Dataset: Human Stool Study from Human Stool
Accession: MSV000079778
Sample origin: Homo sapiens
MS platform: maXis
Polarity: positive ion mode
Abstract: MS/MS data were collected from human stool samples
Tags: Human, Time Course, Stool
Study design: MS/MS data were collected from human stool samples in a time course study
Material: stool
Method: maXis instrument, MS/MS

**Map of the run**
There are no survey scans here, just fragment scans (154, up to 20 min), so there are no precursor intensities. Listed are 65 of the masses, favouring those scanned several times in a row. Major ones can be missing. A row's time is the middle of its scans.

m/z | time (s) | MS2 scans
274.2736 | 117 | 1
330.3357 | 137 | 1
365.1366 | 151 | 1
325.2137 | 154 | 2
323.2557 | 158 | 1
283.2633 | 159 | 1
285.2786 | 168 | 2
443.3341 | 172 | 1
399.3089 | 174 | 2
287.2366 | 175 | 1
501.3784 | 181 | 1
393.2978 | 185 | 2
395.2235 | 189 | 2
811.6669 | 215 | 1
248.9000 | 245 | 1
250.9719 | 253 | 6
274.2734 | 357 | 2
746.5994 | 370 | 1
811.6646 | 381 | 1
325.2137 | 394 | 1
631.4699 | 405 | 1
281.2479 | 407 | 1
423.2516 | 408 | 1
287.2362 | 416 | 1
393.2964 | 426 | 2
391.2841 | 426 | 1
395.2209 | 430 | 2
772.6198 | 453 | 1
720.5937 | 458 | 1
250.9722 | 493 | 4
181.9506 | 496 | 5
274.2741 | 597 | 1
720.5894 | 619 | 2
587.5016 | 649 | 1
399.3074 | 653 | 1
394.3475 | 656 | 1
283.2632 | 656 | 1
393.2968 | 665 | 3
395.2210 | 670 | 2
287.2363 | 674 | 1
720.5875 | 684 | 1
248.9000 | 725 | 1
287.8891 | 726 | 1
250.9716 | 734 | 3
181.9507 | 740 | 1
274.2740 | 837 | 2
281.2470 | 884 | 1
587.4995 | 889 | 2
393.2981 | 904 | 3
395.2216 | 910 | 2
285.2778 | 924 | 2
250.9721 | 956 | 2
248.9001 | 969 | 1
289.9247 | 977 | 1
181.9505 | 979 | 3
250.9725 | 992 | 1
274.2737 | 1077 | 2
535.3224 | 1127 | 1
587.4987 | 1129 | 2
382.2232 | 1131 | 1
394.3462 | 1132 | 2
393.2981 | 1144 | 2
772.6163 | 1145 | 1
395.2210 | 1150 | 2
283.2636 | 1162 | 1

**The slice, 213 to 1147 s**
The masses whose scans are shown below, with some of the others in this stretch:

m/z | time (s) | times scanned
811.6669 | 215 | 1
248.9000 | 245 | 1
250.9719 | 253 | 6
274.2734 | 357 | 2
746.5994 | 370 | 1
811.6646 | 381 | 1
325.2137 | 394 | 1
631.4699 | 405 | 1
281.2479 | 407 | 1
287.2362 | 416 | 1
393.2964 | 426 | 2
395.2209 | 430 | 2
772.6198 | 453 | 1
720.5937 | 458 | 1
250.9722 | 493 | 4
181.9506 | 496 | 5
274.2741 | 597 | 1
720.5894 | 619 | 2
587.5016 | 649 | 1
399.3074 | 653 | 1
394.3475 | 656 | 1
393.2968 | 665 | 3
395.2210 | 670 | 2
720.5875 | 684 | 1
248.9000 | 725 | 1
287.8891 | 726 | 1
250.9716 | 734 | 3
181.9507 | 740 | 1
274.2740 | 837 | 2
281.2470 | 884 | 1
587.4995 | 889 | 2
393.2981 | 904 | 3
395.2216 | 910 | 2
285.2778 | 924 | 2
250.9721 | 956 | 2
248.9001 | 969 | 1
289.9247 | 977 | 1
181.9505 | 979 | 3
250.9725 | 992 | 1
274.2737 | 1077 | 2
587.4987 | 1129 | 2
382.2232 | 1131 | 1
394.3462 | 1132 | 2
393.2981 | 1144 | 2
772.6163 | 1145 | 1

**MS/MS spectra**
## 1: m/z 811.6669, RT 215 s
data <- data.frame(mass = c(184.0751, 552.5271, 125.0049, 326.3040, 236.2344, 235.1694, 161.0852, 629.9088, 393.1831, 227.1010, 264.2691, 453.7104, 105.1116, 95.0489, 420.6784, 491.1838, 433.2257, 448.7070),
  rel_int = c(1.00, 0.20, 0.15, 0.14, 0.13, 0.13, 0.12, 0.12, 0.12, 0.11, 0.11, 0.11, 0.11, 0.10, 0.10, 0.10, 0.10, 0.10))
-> Level 3: SM 42:3;O2 | C47H91N2O6P | [M+H]+.
Peaks:
95.0489 = C6H7O+
235.1694 = C15H23O2+
264.2691 = C18H34N+
326.3040 = C20H40NO2+

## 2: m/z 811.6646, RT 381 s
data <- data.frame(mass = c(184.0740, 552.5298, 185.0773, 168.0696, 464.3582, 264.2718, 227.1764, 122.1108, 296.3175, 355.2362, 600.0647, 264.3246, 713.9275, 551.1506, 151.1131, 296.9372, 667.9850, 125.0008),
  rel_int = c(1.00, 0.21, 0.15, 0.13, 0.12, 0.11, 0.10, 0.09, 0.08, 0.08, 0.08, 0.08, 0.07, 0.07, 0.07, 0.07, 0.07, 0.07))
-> SM 42:3;O2, C47H91N2O6P, [M+H]+; sphingomyelin by its class-specific fragments.
Peaks:
125.0008 = C2H6O4P+
151.1131 = C10H15O+
227.1764 = C12H23N2O2+
264.2718 = C18H34N+

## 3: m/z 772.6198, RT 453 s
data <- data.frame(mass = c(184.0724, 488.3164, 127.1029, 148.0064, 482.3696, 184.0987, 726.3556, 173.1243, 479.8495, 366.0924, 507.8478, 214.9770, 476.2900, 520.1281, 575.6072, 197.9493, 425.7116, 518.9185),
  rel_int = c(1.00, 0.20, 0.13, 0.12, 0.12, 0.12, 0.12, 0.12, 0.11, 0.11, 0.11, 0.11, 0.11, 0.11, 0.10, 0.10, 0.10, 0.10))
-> ether phosphatidylcholine; PC O-36:2; C44H86NO7P; [M+H]+.
Peaks:
184.0724 = C5H15NO4P+
184.0987 = C9H14NO3+
488.3164 = C25H47NO6P+
575.6072 = C40H79O+ (loss of C4H8NO6P)

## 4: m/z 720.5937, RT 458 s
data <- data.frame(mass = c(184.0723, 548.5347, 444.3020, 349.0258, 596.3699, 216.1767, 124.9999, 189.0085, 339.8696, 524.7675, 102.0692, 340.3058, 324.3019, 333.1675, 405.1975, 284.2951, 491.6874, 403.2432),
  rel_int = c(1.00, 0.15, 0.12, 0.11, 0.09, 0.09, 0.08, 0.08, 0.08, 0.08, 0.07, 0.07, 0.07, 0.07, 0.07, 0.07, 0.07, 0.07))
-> Lipid: PC O-32:0 (C40H82NO7P, [M+H]+).
Peaks:
124.9999 = C2H6O4P+
184.0723 = C5H15NO4P+
216.1767 = C15H22N+
284.2951 = C18H38NO+
548.5347 = C36H70NO2+

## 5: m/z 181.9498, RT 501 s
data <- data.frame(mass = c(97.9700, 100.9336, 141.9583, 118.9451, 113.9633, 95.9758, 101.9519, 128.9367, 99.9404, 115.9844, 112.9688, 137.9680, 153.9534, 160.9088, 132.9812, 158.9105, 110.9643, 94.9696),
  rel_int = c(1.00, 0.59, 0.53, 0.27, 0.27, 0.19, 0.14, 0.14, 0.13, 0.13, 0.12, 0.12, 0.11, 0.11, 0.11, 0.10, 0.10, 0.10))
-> Likely inorganic or metal-containing ion. (p = 0.80)

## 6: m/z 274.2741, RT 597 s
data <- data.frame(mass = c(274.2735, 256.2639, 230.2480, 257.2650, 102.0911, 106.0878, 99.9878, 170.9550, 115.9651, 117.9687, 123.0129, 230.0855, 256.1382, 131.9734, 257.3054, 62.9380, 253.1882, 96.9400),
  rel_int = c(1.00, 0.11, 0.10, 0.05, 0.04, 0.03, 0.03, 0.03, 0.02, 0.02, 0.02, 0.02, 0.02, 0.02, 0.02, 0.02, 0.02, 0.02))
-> Ion formula probably C16H36NO2+.

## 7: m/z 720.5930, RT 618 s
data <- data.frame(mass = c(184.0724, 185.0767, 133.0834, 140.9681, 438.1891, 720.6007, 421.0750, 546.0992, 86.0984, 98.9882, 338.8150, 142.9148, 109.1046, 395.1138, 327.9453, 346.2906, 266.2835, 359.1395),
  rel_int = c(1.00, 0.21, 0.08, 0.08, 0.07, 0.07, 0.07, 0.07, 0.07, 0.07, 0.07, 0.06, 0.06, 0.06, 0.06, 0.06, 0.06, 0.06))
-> [M+H]+ of PC O-32:0, C40H82NO7P (rule-based lipid annotation).
Peaks:
184.0724 = C5H15NO4P+
266.2835 = C18H36N+

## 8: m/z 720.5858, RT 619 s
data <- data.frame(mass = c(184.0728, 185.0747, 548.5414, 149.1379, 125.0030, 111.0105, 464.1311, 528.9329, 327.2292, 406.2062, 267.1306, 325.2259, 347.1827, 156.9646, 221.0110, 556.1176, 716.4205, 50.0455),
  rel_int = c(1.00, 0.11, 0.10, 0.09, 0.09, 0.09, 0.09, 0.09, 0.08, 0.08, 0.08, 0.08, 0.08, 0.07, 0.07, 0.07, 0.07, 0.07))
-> Level 3: PC O-32:0 | C40H82NO7P | [M+H]+.
Peaks:
184.0728 = C5H15NO4P+
548.5414 = C36H70NO2+

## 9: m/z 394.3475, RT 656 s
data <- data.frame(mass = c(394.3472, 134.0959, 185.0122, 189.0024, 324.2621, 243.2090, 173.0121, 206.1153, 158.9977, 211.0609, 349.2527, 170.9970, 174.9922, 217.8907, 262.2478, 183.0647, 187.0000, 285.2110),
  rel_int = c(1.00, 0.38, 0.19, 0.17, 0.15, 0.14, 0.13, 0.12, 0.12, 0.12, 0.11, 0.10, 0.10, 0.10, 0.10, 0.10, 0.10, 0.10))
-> Ion formula probably C28H44N+. The call may need more than this one scan. Much of the strong signal is not assigned to this ion.

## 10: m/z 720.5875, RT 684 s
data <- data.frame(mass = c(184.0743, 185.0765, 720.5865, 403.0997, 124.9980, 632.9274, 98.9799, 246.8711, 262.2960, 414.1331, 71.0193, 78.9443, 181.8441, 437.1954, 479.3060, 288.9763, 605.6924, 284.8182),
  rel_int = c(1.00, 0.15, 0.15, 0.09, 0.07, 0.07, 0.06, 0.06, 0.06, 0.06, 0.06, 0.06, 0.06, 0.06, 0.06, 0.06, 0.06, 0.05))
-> Lipid: PC O-32:0 (C40H82NO7P, [M+H]+). Only the total of carbons and double bonds is known.
Peaks:
124.9980 = C2H6O4P+
720.5865 = C40H83NO7P+ (precursor)

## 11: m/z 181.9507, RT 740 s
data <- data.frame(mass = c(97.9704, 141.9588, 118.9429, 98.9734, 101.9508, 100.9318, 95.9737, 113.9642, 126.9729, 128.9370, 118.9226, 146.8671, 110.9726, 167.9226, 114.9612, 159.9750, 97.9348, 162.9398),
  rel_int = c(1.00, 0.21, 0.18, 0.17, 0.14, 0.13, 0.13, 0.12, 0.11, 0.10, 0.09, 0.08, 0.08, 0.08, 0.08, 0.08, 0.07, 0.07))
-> Likely inorganic or metal-containing ion. (p = 0.80)

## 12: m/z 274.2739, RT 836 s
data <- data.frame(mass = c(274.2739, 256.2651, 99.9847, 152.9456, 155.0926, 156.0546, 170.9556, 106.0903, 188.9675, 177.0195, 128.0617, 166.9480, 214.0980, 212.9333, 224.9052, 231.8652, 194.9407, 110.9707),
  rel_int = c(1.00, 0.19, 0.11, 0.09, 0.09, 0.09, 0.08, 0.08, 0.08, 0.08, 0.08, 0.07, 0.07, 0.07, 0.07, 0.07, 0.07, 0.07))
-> Ion formula probably C16H36NO2+.

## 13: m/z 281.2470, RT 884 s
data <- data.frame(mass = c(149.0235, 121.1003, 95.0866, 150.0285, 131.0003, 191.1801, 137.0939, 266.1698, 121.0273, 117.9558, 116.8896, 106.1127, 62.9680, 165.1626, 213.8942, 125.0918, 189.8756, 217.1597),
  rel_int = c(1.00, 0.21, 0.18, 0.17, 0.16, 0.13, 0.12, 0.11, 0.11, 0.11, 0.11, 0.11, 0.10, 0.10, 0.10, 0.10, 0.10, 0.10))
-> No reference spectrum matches. No formula scored well. Fragments with one fitting formula: 95.0866 C7H11+.

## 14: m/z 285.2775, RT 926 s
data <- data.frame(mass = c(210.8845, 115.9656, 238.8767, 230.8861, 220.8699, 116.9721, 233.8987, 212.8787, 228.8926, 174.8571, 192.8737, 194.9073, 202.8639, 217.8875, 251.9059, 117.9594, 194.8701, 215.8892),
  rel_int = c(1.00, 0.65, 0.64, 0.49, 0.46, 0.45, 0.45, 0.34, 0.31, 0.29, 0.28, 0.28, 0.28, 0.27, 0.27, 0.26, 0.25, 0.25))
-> Likely inorganic or metal-containing ion. This scan alone may not settle the call. (p = 0.73)

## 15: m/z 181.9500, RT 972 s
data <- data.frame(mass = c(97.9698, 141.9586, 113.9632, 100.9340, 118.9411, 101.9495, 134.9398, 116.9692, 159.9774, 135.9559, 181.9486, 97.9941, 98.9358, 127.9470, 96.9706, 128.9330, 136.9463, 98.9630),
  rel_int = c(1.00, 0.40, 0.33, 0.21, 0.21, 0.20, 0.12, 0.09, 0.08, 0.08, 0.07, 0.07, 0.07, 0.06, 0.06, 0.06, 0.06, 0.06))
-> Likely inorganic or metal-containing ion. This scan alone may not settle the call. (p = 0.78)

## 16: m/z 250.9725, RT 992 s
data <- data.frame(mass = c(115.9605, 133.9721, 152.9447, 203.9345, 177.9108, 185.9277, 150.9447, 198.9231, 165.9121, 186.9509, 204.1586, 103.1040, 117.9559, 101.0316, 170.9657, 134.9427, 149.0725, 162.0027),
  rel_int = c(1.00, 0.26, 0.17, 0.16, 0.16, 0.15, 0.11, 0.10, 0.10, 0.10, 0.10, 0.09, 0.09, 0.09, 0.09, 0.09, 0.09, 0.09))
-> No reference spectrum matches. Candidate ion formulas, none certain: C7H8ClN2O2S2+, score 0.11.

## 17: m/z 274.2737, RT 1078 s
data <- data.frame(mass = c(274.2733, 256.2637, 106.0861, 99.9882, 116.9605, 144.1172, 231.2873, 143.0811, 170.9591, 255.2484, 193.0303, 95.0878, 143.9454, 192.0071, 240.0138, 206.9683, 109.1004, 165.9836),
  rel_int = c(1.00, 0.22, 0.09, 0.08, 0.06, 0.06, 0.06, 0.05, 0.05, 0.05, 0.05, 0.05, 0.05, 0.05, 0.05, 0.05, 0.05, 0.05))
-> Ion formula probably C16H36NO2+.

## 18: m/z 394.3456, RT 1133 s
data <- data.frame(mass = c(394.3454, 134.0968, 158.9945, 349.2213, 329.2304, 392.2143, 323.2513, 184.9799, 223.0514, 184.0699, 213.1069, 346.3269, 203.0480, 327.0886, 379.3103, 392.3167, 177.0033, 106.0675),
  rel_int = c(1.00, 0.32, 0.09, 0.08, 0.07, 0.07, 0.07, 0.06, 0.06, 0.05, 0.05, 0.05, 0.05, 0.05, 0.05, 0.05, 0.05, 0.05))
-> Ion formula probably C28H44N+. This scan alone may not settle the call.

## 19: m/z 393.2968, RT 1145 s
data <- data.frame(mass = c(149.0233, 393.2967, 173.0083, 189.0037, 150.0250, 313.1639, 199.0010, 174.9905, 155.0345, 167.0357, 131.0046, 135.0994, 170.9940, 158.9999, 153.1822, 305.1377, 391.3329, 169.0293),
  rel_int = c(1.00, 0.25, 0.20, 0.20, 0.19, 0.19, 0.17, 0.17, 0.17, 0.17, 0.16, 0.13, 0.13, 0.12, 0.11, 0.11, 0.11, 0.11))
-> Ion formula probably C22H42NaO4+. The call may need more than this one scan. Much of the strong signal is not assigned to this ion.

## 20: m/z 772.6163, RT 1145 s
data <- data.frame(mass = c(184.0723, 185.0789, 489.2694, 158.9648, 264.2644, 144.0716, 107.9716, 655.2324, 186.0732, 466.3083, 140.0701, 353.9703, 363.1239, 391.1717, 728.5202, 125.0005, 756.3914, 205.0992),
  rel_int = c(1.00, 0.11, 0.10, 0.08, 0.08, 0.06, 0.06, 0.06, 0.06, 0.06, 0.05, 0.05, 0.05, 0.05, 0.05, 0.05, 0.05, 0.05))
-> [M+H]+ of PC O-36:2, C44H86NO7P (rule-based lipid annotation).
Peaks:
125.0005 = C2H6O4P+
140.0701 = C7H10NO2+
184.0723 = C5H15NO4P+
185.0789 = C9H13O4+

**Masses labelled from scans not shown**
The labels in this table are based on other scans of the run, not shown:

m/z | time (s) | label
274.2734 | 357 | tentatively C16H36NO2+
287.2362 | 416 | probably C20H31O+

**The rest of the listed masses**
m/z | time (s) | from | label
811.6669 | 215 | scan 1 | SM 42:3;O2, C47H91N2O6P [M+H]+
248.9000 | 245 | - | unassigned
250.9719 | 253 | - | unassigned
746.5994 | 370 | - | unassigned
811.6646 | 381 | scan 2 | SM 42:3;O2, C47H91N2O6P [M+H]+
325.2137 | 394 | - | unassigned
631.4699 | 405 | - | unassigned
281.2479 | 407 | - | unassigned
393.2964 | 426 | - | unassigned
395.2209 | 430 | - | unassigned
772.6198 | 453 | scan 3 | PC O-36:2, C44H86NO7P [M+H]+
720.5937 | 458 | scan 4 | PC O-32:0, C40H82NO7P [M+H]+
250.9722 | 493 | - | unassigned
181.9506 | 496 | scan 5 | probably an inorganic or metal-containing ion
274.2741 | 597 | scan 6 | tentatively C16H36NO2+
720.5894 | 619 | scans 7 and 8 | PC O-32:0, C40H82NO7P [M+H]+
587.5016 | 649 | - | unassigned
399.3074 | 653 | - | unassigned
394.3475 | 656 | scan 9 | tentatively C28H44N+ (the spectrum may be mixed)
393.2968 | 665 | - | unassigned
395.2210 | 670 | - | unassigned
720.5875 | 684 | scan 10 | PC O-32:0, C40H82NO7P [M+H]+
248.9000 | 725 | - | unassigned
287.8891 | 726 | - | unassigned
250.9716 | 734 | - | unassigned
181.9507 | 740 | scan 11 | probably an inorganic or metal-containing ion
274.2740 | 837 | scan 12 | tentatively C16H36NO2+
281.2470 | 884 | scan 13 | unassigned
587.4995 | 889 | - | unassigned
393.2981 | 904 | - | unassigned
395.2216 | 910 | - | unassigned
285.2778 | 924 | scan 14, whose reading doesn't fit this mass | unassigned
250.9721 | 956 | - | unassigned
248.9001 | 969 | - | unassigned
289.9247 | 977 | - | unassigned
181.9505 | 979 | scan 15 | probably an inorganic or metal-containing ion
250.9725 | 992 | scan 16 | unassigned
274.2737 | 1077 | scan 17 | tentatively C16H36NO2+
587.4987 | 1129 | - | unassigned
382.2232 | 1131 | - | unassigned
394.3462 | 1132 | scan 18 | tentatively C28H44N+
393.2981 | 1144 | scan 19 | tentatively C22H42NaO4+ (the spectrum may be mixed)
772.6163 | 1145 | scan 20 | PC O-36:2, C44H86NO7P [M+H]+